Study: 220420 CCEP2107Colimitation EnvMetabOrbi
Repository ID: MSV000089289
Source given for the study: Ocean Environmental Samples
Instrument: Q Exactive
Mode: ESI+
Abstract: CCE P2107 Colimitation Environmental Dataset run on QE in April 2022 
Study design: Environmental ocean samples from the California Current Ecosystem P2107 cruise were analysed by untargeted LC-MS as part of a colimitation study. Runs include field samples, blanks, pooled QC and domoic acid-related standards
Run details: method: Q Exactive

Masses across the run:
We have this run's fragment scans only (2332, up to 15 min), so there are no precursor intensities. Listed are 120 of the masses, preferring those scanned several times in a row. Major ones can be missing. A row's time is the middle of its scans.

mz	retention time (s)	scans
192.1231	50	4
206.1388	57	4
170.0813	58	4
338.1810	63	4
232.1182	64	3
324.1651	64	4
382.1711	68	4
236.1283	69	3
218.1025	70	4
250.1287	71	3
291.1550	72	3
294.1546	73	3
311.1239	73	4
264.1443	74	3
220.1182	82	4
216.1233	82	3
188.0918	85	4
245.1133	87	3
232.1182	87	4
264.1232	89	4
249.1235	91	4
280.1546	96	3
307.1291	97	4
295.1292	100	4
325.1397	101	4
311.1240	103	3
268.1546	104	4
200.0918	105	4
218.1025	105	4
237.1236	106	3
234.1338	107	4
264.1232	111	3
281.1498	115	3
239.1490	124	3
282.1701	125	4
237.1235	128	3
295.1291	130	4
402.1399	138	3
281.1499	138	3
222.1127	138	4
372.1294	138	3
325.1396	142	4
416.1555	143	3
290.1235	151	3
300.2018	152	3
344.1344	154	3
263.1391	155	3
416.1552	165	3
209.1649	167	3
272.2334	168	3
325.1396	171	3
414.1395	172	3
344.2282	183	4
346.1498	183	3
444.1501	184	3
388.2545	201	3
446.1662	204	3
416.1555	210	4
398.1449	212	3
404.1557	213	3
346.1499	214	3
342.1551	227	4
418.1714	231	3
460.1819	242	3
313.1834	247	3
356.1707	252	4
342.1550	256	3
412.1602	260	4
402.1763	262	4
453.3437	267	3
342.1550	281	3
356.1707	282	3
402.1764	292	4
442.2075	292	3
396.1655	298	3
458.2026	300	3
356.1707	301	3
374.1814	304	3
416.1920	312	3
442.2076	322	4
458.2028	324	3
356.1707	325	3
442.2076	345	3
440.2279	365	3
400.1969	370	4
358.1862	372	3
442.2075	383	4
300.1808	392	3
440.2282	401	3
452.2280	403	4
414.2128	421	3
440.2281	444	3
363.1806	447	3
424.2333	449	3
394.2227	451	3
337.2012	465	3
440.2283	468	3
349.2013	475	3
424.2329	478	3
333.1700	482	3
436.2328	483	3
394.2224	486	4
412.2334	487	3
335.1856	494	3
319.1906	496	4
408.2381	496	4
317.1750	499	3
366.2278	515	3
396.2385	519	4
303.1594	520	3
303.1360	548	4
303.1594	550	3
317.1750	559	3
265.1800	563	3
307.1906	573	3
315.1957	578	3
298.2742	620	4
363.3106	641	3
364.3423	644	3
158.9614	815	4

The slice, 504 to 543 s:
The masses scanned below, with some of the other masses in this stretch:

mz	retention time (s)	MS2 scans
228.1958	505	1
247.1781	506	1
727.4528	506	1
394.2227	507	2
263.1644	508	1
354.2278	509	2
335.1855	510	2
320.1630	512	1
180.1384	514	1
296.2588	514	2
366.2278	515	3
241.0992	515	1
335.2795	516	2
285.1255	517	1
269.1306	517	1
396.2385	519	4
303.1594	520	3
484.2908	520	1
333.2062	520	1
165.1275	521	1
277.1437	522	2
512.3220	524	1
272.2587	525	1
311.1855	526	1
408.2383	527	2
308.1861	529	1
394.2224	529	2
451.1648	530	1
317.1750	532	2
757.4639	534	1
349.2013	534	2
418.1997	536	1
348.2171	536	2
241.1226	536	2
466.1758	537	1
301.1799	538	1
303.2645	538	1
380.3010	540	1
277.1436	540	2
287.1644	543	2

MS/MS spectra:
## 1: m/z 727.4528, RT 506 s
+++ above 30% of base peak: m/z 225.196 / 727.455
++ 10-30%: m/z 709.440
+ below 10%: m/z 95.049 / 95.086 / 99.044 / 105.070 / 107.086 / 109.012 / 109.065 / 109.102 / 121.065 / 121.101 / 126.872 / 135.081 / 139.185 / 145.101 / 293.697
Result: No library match. Formula: undetermined. By mass alone: 121.101 C9H13+, 121.065 C8H9O+, 109.065 C7H9O+, 107.086 C8H11+, 105.070 C8H9+, 99.044 C5H7O2+, 95.086 C7H11+, 95.049 C6H7O+.

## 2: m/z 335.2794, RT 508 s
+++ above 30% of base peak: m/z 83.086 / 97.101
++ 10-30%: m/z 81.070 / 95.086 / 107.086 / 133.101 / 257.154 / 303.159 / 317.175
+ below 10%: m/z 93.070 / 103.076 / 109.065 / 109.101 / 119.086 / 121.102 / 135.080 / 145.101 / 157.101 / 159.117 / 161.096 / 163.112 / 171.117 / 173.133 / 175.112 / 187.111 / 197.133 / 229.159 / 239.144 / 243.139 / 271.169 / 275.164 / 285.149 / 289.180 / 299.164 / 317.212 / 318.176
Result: Likely formula C18H38O5 ([M+H]+, ion C18H39O5+). Confidence 0.87.
Peak assignments:
- m/z 81.070 C6H9+
- m/z 83.086 C6H11+
- m/z 93.070 C7H9+
- m/z 95.086 C7H11+
- m/z 97.101 C7H13+
- m/z 103.076 C5H11O2+
- m/z 107.086 C8H11+
- m/z 109.065 C7H9O+
- m/z 109.101 C8H13+
- m/z 119.086 C9H11+
- m/z 121.102 C9H13+
- m/z 159.117 C12H15+
- m/z 163.112 C11H15O+
- m/z 173.133 C13H17+

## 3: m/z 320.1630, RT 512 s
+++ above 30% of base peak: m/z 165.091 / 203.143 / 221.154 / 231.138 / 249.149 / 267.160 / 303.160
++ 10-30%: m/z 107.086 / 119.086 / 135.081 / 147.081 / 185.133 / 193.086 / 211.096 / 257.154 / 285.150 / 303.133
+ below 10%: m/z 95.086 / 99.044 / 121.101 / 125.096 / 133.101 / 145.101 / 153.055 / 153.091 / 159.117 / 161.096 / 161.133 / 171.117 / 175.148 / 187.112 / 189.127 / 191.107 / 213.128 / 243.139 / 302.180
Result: Best ion formula, uncertain: C15H27ClNO4+. Confidence 0.75.
Peak assignments:
- m/z 95.086 C7H11+
- m/z 99.044 C5H7O2+
- m/z 107.086 C8H11+
- m/z 119.086 C9H11+
- m/z 121.101 C9H13+ (loss of C6H14ClNO4)
- m/z 125.096 C8H13O+ (loss of C7H14ClNO3)
- m/z 147.081 C10H11O+
- m/z 153.055 C8H9O3+
- m/z 153.091 C9H13O2+ (loss of C6H14ClNO2)
- m/z 159.117 C12H15+
- m/z 161.096 C11H13O+
- m/z 161.133 C12H17+
- m/z 165.091 C10H13O2+
- m/z 171.117 C13H15+
- m/z 175.148 C13H19+
- m/z 185.133 C14H17+
- m/z 187.112 C13H15O+
- m/z 189.127 C13H17O+
- m/z 191.107 C12H15O2+
- m/z 203.143 C14H19O+
- m/z 221.154 C14H21O2+
- m/z 285.150 C15H24ClNO2+•

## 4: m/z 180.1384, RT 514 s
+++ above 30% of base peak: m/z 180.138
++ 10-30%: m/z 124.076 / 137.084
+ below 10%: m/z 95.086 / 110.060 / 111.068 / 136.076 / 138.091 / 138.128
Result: Composition C11H18NO+; not identified further. Confidence 1.00.
Peak assignments:
- m/z 110.060 C6H8NO+ (loss of C5H10)
- m/z 124.076 C7H10NO+ (loss of C4H8)
- m/z 137.084 C8H11NO+•
- m/z 138.091 C8H12NO+ (loss of C3H6)
- m/z 180.138 precursor

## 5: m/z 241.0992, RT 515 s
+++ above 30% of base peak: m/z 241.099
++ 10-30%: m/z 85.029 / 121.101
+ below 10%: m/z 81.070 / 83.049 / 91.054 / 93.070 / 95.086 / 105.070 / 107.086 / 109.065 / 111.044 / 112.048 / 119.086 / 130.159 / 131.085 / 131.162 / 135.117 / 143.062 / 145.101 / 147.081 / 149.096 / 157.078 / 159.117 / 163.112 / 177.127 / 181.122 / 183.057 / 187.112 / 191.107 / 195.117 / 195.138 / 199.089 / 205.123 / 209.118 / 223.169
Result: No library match. Candidate ion formulas, none certain: C13H18ClO2+ 0.52; C12H18O3P+ 0.47. If C13H18ClO2+: assigned product ions: 205.123 C13H17O2+, 199.089 C11H16ClO+, 191.107 C12H15O2+, 187.112 C13H15O+, 183.057 C10H12ClO+, 181.122 C11H17O2+, 163.112 C11H15O+, 159.117 C12H15+, 157.078 C9H14Cl+, 149.096 C10H13O+, 135.117 C10H15+, 121.101 C9H13+, 119.086 C9H11+, 111.044 C6H7O2+, 107.086 C8H11+, 105.070 C8H9+, 95.086 C7H11+, 93.070 C7H9+, 85.029 C4H5O2+, 81.070 C6H9+. Mass differences fit HCl to 205.123.

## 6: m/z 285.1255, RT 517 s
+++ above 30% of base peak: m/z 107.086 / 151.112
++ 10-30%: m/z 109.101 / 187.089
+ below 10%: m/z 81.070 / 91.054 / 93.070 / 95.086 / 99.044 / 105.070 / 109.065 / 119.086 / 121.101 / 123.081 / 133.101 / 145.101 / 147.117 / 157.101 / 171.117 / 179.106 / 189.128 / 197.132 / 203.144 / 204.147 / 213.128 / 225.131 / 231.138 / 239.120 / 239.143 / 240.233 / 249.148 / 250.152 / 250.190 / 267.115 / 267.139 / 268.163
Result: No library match. Candidate ion formulas, none certain: C14H22O4P+ 0.62; C15H22ClO3+ 0.33. If right, neutral C14H21O4P, [M+H]+. If C14H22O4P+: assigned product ions: 151.112 C10H15O+, 109.101 C8H13+, 109.065 C7H9O+, 107.086 C8H11+, 93.070 C7H9+.

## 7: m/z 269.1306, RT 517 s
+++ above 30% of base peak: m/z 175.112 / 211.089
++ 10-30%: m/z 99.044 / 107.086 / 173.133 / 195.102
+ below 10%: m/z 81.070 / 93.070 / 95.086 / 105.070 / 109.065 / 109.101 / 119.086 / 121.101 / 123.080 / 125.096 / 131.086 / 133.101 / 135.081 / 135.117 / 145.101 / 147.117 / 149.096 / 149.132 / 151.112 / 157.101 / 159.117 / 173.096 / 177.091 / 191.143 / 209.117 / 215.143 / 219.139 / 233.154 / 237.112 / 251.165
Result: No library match. Candidate ion formulas, none certain: C14H22O3P+ 0.30. By mass alone: 173.133 C13H17+, 157.101 C12H13+, 151.112 C10H15O+, 149.096 C10H13O+, 135.117 C10H15+, 131.086 C10H11+, 125.096 C8H13O+, 123.080 C8H11O+, 121.101 C9H13+, 109.101 C8H13+, 109.065 C7H9O+, 107.086 C8H11+, 105.070 C8H9+, 99.044 C5H7O2+, 95.086 C7H11+, 93.070 C7H9+, 81.070 C6H9+.

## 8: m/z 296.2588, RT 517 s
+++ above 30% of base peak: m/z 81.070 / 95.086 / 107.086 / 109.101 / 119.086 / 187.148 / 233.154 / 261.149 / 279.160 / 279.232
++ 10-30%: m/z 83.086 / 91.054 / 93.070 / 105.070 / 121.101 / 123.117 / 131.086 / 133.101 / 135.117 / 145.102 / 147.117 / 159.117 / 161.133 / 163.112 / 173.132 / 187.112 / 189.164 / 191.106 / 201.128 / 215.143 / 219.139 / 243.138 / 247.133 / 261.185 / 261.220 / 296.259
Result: Best ion formula, uncertain: C18H34NO2+.

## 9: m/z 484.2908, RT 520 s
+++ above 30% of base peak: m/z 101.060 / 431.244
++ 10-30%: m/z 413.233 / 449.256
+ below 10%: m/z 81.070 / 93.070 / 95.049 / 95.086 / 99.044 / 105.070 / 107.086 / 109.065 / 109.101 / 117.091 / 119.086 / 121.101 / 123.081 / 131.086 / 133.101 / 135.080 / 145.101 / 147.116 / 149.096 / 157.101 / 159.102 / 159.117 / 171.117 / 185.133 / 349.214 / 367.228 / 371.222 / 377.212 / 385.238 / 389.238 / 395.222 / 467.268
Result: Likely formula C25H38O8 ([M+NH4]+, ion C25H42NO8+). Confidence 0.95.
Peak assignments:
- m/z 101.060 C5H9O2+
- m/z 107.086 C8H11+
- m/z 385.238 C24H33O4+
- m/z 395.222 C25H31O4+
- m/z 413.233 C25H33O5+
- m/z 431.244 C25H35O6+ (loss of 2 H2O + NH3)

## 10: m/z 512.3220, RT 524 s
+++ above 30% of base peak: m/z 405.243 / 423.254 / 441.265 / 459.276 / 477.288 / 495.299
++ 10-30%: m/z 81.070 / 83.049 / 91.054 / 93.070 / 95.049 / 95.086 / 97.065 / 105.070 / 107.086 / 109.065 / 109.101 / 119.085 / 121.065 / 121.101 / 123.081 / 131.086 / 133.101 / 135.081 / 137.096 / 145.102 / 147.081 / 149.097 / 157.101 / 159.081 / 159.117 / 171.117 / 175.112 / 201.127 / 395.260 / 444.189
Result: Likely formula C27H42O8 ([M+NH4]+, ion C27H46NO8+). Confidence 0.98.
Peak assignments:
- m/z 81.070 C6H9+
- m/z 83.049 C5H7O+
- m/z 91.054 C7H7+
- m/z 93.070 C7H9+
- m/z 95.049 C6H7O+
- m/z 95.086 C7H11+
- m/z 97.065 C6H9O+
- m/z 105.070 C8H9+
- m/z 107.086 C8H11+
- m/z 109.065 C7H9O+
- m/z 109.101 C8H13+
- m/z 119.085 C9H11+
- m/z 121.065 C8H9O+
- m/z 121.101 C9H13+
- m/z 123.081 C8H11O+
- m/z 131.086 C10H11+
- m/z 137.096 C9H13O+
- m/z 147.081 C10H11O+
- m/z 149.097 C10H13O+
- m/z 157.101 C12H13+
- m/z 159.081 C11H11O+
- m/z 159.117 C12H15+
- m/z 171.117 C13H15+
- m/z 175.112 C12H15O+
- m/z 201.127 C14H17O+
- m/z 423.254 C27H35O4+
- m/z 441.265 C27H37O5+

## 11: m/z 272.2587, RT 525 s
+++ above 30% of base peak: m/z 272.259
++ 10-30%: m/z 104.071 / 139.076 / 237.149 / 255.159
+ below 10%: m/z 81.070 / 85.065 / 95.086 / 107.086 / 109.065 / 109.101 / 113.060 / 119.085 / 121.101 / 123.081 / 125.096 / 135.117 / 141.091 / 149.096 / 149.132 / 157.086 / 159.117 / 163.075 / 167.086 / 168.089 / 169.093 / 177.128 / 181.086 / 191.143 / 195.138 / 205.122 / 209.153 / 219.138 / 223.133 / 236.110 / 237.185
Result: Best ion formula, uncertain: C16H34NO2+. This scan alone may not settle the call.

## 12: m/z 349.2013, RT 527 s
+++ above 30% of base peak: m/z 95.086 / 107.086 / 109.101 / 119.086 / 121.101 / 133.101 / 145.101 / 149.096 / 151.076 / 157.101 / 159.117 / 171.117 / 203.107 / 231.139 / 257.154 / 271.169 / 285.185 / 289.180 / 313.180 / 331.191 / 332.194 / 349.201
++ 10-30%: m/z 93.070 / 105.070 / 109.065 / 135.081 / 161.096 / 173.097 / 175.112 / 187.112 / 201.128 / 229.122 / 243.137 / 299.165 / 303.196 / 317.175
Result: Likely formula C20H28O5 ([M+H]+, ion C20H29O5+). Confidence 0.83.
Peak assignments:
- m/z 93.070 C7H9+
- m/z 95.086 C7H11+
- m/z 105.070 C8H9+
- m/z 107.086 C8H11+
- m/z 109.065 C7H9O+
- m/z 109.101 C8H13+
- m/z 119.086 C9H11+
- m/z 121.101 C9H13+
- m/z 149.096 C10H13O+
- m/z 151.076 C9H11O2+ (loss of C11H18O3)
- m/z 157.101 C12H13+ (loss of C8H16O5)
- m/z 159.117 C12H15+ (loss of C8H14O5)
- m/z 161.096 C11H13O+ (loss of C9H16O4)
- m/z 171.117 C13H15+ (loss of C7H14O5)
- m/z 173.097 C12H13O+ (loss of C8H16O4)
- m/z 175.112 C12H15O+ (loss of C8H14O4)
- m/z 187.112 C13H15O+ (loss of C7H14O4)
- m/z 201.128 C14H17O+ (loss of C6H12O4)
- m/z 203.107 C13H15O2+ (loss of C7H14O3)
- m/z 229.122 C15H17O2+ (loss of C5H12O3)
- m/z 231.139 C15H19O2+ (loss of C5H10O3)
- m/z 243.137 C16H19O2+ (loss of C4H10O3)
- m/z 257.154 C17H21O2+ (loss of C3H8O3)
- m/z 271.169 C18H23O2+ (loss of C2H6O3)
- m/z 285.185 C19H25O2+ (loss of CH2O2 + H2O)
- m/z 289.180 C18H25O3+ (loss of C2H4O2)
- m/z 299.165 C19H23O3+
- m/z 303.196 C19H27O3+ (loss of CH2O2)
- m/z 313.180 C20H25O3+ (loss of 2 H2O)
- m/z 317.175 C19H25O4+ (loss of CH4O)
- m/z 331.191 C20H27O4+ (loss of H2O)
- m/z 349.201 precursor

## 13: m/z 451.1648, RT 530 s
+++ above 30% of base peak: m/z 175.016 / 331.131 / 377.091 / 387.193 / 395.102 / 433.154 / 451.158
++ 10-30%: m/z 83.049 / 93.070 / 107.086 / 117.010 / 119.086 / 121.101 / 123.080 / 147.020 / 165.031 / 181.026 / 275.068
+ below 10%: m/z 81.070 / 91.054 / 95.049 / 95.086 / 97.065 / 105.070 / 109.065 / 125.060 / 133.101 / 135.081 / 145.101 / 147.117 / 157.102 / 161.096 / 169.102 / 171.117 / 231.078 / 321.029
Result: Best ion formula, uncertain: C19H33O8P2+. Confidence 0.61.
Peak assignments:
- m/z 81.070 C6H9+
- m/z 83.049 C5H7O+
- m/z 91.054 C7H7+
- m/z 93.070 C7H9+
- m/z 95.049 C6H7O+
- m/z 95.086 C7H11+
- m/z 97.065 C6H9O+
- m/z 105.070 C8H9+
- m/z 107.086 C8H11+
- m/z 109.065 C7H9O+
- m/z 119.086 C9H11+
- m/z 121.101 C9H13+
- m/z 123.080 C8H11O+
- m/z 125.060 C7H9O2+
- m/z 147.020 C5H8O3P+
- m/z 147.117 C11H15+
- m/z 157.102 C12H13+
- m/z 161.096 C11H13O+
- m/z 165.031 C5H10O4P+
- m/z 169.102 C13H13+
- m/z 171.117 C13H15+
- m/z 175.016 C6H8O4P+
- m/z 181.026 C5H10O5P+
- m/z 231.078 C10H16O4P+
- m/z 321.029 C11H15O7P2+ (loss of C8H18O)
- m/z 377.091 C15H23O7P2+ (loss of C4H10O)
- m/z 395.102 C15H25O8P2+ (loss of C4H8)
- m/z 433.154 C19H31O7P2+ (loss of H2O)

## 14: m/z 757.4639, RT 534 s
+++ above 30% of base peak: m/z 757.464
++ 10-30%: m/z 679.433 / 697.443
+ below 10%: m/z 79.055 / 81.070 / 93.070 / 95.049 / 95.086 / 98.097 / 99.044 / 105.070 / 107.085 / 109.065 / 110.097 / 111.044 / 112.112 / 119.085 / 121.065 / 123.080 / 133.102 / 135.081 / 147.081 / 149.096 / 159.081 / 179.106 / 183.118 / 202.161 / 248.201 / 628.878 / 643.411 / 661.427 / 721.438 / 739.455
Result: Likely formula C42H64N2O10 ([M+H]+, ion C42H65N2O10+). Confidence 0.71.
Peak assignments:
- m/z 79.055 C6H7+
- m/z 81.070 C6H9+
- m/z 93.070 C7H9+
- m/z 95.049 C6H7O+
- m/z 98.097 C6H12N+
- m/z 105.070 C8H9+
- m/z 110.097 C7H12N+
- m/z 112.112 C7H14N+
- m/z 123.080 C8H11O+
- m/z 147.081 C10H11O+
- m/z 159.081 C11H11O+
- m/z 248.201 C16H26NO+
- m/z 643.411 C40H55N2O5+
- m/z 679.433 C40H59N2O7+ (loss of C2H6O3)
- m/z 697.443 C40H61N2O8+ (loss of C2H4O2)
- m/z 739.455 C42H63N2O9+ (loss of H2O)
- m/z 757.464 precursor
Possible structures for C42H64N2O10 [M+H]+ (probability):
- CNCCNCC1(O)C2OC(=O)C=C2C2C(CC3(O)C2(C)CCC2C3(O)CC3CC(C(C)C4CCCC4)CCC4C(O)CCC2(C=O)C34OC(C)=O)C1O (in silico) 5%
- CNCCNCC1(O)C2OC(=O)C=C2C2C(CC3(OC(C)=O)C2(C)CCC2C3(O)CC3CC(C(C)C4CCCC4)CCC4C(O)CCC2(C=O)C34O)C1O (in silico) 3%
- CNCCNCC1(O)C2OC(=O)C=C2C2C(CC3(O)C2(C)CCC2C3(O)CC3CC(C(C)C4CCCC4)CCC4C(OC(C)=O)CCC2(C=O)C34O)C1O (in silico) 3%
- none of these 89%

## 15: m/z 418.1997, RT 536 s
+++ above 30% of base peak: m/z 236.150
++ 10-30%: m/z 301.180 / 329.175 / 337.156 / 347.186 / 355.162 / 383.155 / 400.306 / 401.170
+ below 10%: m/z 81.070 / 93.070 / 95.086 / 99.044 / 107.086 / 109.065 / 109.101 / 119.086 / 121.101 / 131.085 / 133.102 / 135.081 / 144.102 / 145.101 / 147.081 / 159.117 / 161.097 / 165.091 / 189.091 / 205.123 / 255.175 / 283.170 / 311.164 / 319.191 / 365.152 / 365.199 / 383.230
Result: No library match. Candidate ion formulas, none certain: C19H33NO7P+ 0.40. By mass alone: 159.117 C12H15+, 144.102 C7H14NO2+, 119.086 C9H11+, 107.086 C8H11+, 99.044 C5H7O2+, 95.086 C7H11+.

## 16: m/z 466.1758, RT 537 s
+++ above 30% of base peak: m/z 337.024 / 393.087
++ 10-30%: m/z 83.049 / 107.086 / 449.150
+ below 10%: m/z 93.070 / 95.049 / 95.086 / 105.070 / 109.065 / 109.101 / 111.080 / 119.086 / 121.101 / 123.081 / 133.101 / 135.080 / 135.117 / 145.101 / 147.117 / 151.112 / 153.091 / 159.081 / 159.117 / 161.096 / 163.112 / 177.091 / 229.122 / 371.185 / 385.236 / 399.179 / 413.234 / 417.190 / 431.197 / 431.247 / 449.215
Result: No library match. Candidate ion formulas, none certain: C28H24N3O4+ 0.55. If right, neutral C28H23N3O4, [M+H]+. If C28H24N3O4+: fragments: 449.150 C28H21N2O4+, 393.087 C24H13N2O4+, 229.122 C15H17O2+, 177.091 C11H13O2+, 163.112 C11H15O+, 161.096 C11H13O+, 159.117 C12H15+, 159.081 C11H11O+, 153.091 C9H13O2+, 151.112 C10H15O+, 147.117 C11H15+, 135.117 C10H15+, 123.081 C8H11O+, 121.101 C9H13+, 119.086 C9H11+, 111.080 C7H11O+, 109.101 C8H13+, 109.065 C7H9O+, 107.086 C8H11+, 105.070 C8H9+, 95.086 C7H11+, 95.049 C6H7O+, 93.070 C7H9+, 83.049 C5H7O+. Mass differences fit NH3 to 449.150.

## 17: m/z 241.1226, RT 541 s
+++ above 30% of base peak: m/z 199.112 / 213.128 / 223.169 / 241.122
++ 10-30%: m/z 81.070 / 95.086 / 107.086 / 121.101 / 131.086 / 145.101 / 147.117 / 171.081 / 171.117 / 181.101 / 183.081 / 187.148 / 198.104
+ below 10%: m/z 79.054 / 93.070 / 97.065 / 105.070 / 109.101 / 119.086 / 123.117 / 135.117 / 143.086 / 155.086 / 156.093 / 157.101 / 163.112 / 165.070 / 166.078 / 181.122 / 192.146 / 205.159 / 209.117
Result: Composition C16H17O2+; not identified further. Confidence 1.00.
Peak assignments:
- m/z 79.054 C6H7+ (loss of C10H10O2)
- m/z 81.070 C6H9+ (loss of C10H8O2)
- m/z 93.070 C7H9+ (loss of C9H8O2)
- m/z 95.086 C7H11+ (loss of C9H6O2)
- m/z 97.065 C6H9O+ (loss of C10H8O)
- m/z 105.070 C8H9+ (loss of C8H8O2)
- m/z 107.086 C8H11+ (loss of C8H6O2)
- m/z 109.101 C8H13+ (loss of C8H4O2)
- m/z 119.086 C9H11+ (loss of C7H6O2)
- m/z 121.101 C9H13+ (loss of C7H4O2)
- m/z 131.086 C10H11+ (loss of C6H6O2)
- m/z 143.086 C11H11+ (loss of C5H6O2)
- m/z 155.086 C12H11+ (loss of C4H6O2)
- m/z 157.101 C12H13+ (loss of C4H4O2)
- m/z 165.070 C13H9+ (loss of C3H8O2)
- m/z 171.081 C12H11O+ (loss of C4H6O)
- m/z 171.117 C13H15+ (loss of C3H2O2)
- m/z 181.101 C14H13+ (loss of C2H4O2)
- m/z 183.081 C13H11O+ (loss of C3H6O)
- m/z 198.104 C14H14O+•
- m/z 199.112 C14H15O+ (loss of C2H2O)
- m/z 213.128 C15H17O+ (loss of CO)
- m/z 241.122 precursor

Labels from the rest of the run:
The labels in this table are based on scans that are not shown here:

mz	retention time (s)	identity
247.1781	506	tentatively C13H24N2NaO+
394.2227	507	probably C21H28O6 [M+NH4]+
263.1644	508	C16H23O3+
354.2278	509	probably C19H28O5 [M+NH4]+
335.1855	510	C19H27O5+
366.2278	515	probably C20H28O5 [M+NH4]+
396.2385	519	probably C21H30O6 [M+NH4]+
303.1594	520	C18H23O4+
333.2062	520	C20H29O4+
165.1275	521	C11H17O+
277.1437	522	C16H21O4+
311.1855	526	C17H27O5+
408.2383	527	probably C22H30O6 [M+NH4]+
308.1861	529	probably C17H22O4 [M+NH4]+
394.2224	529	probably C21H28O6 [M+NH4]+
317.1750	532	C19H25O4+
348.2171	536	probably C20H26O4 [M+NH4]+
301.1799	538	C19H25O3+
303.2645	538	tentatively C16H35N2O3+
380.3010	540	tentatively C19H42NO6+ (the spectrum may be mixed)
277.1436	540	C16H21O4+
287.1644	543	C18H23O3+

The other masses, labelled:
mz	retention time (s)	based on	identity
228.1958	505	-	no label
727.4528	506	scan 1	no label
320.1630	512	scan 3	tentatively C15H27ClNO4+
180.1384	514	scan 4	C11H18NO+
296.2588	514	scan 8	tentatively C18H34NO2+
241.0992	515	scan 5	no label
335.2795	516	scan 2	probably C18H38O5 [M+H]+
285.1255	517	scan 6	no label
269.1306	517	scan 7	no label
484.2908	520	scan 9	probably C25H38O8 [M+NH4]+
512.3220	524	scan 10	probably C27H42O8 [M+NH4]+
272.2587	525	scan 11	tentatively C16H34NO2+
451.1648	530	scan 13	tentatively C19H33O8P2+
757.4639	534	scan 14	probably C42H64N2O10 [M+H]+
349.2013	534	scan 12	probably C20H28O5 [M+H]+
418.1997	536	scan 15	no label
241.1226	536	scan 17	C16H17O2+
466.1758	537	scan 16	no label